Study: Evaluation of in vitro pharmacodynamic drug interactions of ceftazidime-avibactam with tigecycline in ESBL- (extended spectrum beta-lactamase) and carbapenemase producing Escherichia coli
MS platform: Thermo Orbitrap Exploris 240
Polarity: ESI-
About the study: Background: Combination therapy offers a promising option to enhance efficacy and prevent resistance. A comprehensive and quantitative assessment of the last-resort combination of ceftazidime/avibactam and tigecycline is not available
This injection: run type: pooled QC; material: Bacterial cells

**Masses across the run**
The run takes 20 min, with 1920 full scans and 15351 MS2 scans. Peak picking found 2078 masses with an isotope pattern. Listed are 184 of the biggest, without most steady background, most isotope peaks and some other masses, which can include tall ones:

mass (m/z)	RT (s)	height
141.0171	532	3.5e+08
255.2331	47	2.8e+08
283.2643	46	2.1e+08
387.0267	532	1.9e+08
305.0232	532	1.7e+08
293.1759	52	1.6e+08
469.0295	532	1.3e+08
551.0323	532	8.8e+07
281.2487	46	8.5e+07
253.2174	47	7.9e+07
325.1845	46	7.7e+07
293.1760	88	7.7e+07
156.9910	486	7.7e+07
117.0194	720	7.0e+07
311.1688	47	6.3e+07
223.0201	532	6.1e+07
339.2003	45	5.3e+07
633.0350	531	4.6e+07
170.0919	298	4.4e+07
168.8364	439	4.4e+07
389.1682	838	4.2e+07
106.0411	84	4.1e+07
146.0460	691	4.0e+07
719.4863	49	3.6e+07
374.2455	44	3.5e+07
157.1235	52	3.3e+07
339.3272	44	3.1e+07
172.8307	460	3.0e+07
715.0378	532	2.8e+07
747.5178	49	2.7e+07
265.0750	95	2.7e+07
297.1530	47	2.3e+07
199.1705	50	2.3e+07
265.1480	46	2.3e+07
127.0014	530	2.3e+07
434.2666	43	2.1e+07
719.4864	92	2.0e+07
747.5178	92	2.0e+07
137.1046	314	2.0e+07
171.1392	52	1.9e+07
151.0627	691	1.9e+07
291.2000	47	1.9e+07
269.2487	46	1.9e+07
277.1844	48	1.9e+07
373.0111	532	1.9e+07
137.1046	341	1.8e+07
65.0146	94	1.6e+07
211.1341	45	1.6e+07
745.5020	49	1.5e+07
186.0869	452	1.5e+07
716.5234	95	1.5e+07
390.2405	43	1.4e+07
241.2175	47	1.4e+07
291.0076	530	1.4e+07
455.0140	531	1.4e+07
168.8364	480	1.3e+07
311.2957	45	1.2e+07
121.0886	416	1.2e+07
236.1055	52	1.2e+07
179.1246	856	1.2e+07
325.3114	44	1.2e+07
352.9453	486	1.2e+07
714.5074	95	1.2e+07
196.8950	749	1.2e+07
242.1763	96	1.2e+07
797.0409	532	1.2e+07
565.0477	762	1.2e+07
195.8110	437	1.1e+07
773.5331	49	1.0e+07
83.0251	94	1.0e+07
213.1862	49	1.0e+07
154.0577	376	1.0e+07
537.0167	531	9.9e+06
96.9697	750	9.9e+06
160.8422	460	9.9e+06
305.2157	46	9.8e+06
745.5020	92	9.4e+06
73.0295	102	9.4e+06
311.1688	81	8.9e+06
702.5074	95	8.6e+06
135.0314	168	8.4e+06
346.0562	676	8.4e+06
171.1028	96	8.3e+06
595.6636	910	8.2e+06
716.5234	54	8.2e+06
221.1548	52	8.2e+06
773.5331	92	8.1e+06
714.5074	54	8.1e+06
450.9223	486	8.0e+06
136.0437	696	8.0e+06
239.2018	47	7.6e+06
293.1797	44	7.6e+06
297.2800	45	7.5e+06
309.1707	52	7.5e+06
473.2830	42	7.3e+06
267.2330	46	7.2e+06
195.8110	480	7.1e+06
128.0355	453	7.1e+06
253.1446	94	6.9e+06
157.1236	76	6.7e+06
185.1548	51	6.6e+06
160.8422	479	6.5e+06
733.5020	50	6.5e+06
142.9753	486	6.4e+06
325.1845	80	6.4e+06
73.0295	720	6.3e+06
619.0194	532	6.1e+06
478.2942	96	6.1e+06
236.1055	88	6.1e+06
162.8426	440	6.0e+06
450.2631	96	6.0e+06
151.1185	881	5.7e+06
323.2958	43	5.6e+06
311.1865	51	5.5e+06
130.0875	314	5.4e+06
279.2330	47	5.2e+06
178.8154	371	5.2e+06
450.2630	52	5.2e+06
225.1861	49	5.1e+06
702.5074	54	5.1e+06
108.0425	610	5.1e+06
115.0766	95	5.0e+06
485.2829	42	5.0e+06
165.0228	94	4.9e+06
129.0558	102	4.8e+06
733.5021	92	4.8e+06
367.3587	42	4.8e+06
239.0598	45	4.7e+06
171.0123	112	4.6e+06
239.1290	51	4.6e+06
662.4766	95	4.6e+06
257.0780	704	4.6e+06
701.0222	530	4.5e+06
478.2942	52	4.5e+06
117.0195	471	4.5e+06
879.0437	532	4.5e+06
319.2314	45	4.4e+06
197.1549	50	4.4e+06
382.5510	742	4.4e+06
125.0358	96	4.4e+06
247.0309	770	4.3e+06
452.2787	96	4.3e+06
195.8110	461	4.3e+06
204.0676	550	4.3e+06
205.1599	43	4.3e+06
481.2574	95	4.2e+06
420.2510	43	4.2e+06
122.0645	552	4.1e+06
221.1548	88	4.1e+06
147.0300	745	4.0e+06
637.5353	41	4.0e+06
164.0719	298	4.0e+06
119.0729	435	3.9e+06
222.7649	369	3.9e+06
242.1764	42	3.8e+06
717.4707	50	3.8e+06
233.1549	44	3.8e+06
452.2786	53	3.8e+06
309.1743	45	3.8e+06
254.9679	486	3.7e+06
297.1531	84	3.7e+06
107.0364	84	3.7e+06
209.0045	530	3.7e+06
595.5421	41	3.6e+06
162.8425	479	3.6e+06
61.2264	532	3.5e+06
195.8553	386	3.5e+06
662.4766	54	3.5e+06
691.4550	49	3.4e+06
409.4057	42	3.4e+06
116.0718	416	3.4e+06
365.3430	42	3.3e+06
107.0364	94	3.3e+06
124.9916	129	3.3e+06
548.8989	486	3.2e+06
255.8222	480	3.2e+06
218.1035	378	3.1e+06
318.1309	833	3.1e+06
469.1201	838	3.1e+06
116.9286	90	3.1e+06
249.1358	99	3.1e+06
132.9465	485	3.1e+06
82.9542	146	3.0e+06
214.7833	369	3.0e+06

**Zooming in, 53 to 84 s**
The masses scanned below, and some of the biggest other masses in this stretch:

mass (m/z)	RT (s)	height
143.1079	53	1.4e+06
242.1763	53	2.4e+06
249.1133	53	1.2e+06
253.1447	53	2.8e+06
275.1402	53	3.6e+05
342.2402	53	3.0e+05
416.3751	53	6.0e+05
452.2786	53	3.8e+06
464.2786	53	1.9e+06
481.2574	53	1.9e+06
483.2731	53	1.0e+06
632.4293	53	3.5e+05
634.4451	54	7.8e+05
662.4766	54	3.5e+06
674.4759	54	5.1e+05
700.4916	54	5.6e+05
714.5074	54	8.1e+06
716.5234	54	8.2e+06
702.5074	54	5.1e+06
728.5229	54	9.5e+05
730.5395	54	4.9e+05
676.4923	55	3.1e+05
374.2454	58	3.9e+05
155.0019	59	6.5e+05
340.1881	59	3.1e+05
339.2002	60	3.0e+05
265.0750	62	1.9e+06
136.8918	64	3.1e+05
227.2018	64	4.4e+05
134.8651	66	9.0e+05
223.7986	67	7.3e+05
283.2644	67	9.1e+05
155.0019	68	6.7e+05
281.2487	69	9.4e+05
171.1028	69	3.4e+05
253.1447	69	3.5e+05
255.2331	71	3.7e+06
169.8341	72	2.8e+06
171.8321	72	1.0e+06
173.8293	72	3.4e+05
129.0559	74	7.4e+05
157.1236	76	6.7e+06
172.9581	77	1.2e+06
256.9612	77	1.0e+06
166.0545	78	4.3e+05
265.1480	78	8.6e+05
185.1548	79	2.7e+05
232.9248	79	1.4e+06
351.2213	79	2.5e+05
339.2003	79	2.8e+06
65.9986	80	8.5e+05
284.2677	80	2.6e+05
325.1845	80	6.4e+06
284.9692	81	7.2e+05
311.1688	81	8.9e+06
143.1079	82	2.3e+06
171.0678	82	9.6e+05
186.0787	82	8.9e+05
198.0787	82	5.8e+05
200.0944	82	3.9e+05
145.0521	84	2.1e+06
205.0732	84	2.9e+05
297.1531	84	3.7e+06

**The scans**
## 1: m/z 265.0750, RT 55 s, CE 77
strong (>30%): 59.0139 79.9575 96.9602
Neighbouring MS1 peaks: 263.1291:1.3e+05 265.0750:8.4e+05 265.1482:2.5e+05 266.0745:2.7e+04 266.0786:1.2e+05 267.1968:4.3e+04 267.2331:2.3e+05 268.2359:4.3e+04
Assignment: Ion formula probably C10H17O6S-. Estimated probability 0.72.
Peak assignments: 96.9602: HO4S-; 59.0139: C2H3O2-

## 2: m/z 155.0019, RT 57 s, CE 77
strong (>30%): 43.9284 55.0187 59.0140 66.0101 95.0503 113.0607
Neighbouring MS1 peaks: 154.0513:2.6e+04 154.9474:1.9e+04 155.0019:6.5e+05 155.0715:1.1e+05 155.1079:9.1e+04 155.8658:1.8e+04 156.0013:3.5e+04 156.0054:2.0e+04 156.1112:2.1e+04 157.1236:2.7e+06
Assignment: Ion formula probably C3H7O5S-. This scan alone may not settle the call. Much of the strong signal is not assigned to this ion.

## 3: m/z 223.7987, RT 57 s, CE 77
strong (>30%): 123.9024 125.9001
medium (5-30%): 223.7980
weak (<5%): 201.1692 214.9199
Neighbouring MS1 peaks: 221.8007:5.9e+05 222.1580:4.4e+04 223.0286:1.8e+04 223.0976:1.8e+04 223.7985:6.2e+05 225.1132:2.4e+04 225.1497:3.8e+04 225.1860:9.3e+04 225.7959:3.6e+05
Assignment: Reads as inorganic or metal-containing ion. Estimated probability 0.65.

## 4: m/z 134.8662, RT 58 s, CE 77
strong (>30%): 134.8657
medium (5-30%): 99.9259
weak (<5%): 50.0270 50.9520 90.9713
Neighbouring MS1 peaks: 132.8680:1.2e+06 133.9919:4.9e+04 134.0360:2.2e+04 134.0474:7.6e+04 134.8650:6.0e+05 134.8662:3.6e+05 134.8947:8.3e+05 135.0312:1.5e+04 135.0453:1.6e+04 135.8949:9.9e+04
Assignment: Reads as inorganic or metal-containing ion. Estimated probability 0.65. The spectrum may be mixed.

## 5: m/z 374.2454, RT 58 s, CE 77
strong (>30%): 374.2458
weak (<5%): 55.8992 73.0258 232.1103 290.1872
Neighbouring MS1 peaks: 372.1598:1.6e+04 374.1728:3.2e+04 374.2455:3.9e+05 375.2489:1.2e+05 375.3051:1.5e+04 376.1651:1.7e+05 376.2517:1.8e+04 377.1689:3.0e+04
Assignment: Ion formula probably C21H32N3O3-. Estimated probability 0.70. Class: Benzene and substituted derivatives. This scan alone may not settle the call.
Possible structures for C21H33N3O3 [M-H]- (probability): CC(C)(C)C(=O)Nc1cc(NC(=O)C(C)(C)C)cc(NC(=O)C(C)(C)C)c1 (0.34); not listed (0.66)
Peak assignments: 374.2458: C21H32N3O3- precursor; 290.1872: C16H24N3O2-; 232.1103: C14H16O3-•

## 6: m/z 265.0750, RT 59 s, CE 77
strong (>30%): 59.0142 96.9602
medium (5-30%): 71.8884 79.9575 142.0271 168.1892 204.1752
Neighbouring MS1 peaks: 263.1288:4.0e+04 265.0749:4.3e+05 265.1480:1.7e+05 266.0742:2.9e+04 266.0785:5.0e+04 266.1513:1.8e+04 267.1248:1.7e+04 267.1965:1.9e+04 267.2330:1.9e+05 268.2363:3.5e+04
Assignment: Ion formula probably C10H17O6S-. Estimated probability 0.72.
Peak assignments: 96.9602: HO4S-; 59.0142: C2H3O2-

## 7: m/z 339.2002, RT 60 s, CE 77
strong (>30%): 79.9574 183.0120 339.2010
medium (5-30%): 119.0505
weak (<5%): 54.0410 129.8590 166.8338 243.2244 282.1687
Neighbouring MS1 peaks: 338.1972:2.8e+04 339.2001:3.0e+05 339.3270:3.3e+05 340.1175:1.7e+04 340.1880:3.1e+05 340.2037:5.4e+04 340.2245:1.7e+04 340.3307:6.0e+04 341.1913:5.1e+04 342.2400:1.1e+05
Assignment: Likely calcium adduct ion: CaC13H35N2O3S-. Estimated probability 0.50. The spectrum may be mixed.

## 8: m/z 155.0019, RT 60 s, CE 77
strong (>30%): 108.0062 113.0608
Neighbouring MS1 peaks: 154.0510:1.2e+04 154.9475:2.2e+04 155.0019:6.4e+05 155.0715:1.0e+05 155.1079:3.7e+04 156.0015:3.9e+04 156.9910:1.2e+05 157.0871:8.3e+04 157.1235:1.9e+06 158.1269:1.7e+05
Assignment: Ion formula probably C3H7O5S-. This scan alone may not settle the call.

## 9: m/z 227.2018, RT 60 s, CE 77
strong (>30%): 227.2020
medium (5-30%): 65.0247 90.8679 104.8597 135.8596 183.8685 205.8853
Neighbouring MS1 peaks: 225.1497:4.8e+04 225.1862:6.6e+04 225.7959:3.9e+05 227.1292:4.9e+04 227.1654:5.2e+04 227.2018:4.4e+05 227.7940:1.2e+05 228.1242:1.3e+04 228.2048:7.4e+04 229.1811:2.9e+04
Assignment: Ion formula probably C14H27O2-. May be an in-source fragment.

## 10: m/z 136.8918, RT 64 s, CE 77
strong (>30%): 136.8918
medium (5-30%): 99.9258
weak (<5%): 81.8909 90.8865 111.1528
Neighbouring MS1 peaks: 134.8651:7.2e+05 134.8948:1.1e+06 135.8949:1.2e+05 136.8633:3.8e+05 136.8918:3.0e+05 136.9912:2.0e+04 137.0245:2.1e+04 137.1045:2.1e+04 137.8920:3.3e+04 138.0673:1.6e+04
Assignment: Reads as inorganic or metal-containing ion. Estimated probability 0.65. The spectrum may be mixed.

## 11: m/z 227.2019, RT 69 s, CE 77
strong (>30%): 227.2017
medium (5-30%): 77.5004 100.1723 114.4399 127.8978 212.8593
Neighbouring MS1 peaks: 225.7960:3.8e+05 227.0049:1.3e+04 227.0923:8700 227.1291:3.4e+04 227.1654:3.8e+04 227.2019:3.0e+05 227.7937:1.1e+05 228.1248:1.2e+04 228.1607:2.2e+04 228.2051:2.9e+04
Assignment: Ion formula probably C14H27O2-. This scan alone may not settle the call.

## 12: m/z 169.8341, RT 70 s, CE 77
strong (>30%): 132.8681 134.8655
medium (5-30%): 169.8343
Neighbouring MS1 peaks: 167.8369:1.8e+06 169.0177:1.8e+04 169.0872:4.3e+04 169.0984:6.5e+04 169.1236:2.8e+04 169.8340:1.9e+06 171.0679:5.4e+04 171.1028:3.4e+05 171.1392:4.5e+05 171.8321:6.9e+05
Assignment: Reads as inorganic or metal-containing ion. This scan alone may not settle the call. Estimated probability 0.78.

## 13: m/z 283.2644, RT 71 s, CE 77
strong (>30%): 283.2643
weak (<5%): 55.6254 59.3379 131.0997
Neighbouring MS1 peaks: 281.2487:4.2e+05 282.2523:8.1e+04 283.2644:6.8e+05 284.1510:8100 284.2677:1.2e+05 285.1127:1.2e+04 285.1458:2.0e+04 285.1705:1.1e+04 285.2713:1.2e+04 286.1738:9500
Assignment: Ion formula probably C18H35O2-. This scan alone may not settle the call.

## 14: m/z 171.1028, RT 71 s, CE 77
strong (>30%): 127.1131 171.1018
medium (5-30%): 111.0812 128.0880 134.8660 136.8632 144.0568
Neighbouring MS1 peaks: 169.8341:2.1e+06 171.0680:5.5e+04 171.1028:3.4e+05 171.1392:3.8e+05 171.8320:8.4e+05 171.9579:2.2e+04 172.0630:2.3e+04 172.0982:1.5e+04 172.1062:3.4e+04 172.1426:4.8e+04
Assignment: The ion is C9H15O3-. This scan alone may not settle the call. The spectrum may be mixed.

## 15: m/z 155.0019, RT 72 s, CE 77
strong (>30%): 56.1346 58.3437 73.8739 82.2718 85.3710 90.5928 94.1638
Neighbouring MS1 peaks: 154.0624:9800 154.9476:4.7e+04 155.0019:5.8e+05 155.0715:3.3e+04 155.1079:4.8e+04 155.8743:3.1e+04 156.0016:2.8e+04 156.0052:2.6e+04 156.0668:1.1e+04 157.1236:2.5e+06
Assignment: Ion formula probably C3H7O5S-. This scan alone may not settle the call. Much of the strong signal is not assigned to this ion.

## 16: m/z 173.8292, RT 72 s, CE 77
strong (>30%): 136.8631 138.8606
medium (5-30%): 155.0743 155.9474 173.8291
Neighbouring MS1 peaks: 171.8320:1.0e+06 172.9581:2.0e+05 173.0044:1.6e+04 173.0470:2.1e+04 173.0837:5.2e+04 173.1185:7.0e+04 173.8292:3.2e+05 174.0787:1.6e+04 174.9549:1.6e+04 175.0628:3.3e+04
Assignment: Reads as inorganic or metal-containing ion. Estimated probability 0.80.

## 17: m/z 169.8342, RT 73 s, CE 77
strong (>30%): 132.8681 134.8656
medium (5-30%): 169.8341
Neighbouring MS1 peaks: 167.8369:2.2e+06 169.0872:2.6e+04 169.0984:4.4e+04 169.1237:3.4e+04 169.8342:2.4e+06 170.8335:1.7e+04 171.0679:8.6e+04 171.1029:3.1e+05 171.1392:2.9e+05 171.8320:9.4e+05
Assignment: Reads as inorganic or metal-containing ion. Estimated probability 0.65.

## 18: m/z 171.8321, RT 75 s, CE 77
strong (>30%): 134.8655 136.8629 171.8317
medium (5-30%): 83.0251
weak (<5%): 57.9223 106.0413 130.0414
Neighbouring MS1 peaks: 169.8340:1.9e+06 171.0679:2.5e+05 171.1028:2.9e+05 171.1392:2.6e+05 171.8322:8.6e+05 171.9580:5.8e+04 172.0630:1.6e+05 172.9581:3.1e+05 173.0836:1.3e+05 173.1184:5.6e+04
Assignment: Reads as inorganic or metal-containing ion. This scan alone may not settle the call. Estimated probability 0.78.

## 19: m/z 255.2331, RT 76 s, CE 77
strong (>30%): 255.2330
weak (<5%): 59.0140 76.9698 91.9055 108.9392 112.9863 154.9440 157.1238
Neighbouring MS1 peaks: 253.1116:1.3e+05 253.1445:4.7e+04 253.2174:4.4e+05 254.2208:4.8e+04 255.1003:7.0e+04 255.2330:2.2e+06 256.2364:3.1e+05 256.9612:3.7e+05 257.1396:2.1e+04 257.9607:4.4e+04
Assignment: Ion formula probably C16H31O2-. May be an in-source fragment.

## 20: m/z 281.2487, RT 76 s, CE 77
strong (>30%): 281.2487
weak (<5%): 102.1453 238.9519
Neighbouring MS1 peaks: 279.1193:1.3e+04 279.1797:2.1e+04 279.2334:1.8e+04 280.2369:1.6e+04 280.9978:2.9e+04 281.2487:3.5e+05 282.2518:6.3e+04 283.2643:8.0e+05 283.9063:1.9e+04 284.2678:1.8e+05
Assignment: The ion is C18H33O2-. This scan alone may not settle the call.

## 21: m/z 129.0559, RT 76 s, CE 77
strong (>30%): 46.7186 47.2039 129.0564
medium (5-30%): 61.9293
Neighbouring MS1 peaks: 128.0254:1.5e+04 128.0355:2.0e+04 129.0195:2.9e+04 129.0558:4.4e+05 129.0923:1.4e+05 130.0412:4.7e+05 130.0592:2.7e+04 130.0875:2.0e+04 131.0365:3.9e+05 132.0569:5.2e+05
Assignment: The ion is C6H9O3-. This scan alone may not settle the call.

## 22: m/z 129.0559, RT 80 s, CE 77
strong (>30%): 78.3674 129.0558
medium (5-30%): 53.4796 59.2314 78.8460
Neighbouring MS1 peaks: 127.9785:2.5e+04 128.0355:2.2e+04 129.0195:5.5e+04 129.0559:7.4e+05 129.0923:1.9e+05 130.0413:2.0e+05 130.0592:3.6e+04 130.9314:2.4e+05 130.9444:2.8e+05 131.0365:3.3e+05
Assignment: The ion is C6H9O3-. This scan alone may not settle the call.

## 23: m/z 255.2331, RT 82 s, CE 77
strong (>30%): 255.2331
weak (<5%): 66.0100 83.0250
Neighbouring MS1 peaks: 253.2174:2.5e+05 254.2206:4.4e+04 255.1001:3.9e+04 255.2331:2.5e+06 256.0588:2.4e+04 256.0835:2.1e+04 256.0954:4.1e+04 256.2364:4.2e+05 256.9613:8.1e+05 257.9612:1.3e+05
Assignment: Ion formula probably C16H31O2-. May be an in-source fragment.

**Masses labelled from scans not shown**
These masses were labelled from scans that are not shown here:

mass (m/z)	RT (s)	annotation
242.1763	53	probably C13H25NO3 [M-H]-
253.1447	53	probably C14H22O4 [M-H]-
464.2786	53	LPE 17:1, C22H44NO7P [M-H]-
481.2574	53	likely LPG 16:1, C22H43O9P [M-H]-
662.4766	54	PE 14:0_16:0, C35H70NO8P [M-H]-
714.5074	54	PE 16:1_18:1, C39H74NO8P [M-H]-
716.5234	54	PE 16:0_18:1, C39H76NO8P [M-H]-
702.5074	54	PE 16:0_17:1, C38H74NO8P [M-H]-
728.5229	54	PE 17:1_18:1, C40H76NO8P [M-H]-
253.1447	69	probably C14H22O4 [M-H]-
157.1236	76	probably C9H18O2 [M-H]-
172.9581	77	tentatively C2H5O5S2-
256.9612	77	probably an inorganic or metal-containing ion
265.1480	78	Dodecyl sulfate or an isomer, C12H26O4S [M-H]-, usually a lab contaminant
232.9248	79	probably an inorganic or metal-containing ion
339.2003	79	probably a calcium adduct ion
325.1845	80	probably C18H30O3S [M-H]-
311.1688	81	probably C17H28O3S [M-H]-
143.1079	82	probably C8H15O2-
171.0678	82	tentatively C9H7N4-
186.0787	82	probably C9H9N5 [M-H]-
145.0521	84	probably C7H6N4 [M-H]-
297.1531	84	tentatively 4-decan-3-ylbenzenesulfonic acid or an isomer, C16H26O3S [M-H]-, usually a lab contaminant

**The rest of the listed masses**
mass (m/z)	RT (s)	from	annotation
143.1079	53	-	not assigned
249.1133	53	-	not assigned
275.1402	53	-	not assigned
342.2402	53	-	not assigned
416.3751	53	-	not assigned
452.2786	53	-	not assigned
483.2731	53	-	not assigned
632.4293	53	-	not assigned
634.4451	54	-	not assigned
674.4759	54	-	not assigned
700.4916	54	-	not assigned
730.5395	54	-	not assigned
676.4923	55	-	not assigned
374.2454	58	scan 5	tentatively C21H32N3O3-
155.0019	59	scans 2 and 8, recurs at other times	tentatively C3H7O5S- (the spectrum may be mixed) (perhaps background, or a peak's tail)
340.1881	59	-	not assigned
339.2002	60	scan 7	probably a calcium adduct ion
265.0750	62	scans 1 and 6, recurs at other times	tentatively C10H17O6S- (perhaps background, or a peak's tail)
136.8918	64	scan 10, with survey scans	probably an isotope peak of 134.8948
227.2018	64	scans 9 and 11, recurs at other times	tentatively C14H27O2- (perhaps background, or a peak's tail)
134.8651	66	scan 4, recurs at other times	probably an inorganic or metal-containing ion (perhaps background, or a peak's tail)
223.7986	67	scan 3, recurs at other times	probably an inorganic or metal-containing ion (perhaps background, or a peak's tail)
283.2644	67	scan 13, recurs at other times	tentatively C18H35O2- (perhaps background, or a peak's tail)
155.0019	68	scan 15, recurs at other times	tentatively C3H7O5S- (the spectrum may be mixed) (perhaps background, or a peak's tail)
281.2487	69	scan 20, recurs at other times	probably C18H33O2- (perhaps background, or a peak's tail)
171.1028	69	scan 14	probably C9H15O3- (the spectrum may be mixed)
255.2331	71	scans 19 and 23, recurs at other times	tentatively C16H31O2- (perhaps background, or a peak's tail)
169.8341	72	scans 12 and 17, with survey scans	probably an isotope peak of 167.8369
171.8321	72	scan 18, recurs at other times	probably an inorganic or metal-containing ion (perhaps background, or a peak's tail)
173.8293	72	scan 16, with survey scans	probably an isotope peak of 171.8321
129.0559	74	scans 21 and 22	probably C6H9O3-
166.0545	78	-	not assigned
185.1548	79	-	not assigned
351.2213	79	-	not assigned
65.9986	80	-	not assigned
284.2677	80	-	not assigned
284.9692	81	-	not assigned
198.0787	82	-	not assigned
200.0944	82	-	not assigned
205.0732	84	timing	probably [M+CH3COO]- of the molecule that gives 145.0521 (C7H6N4)

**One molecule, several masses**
- At 84 s, 2 masses probably come from one molecule, C7H6N4: 145.0521 [M-H]- and 205.0732 [M+CH3COO]-.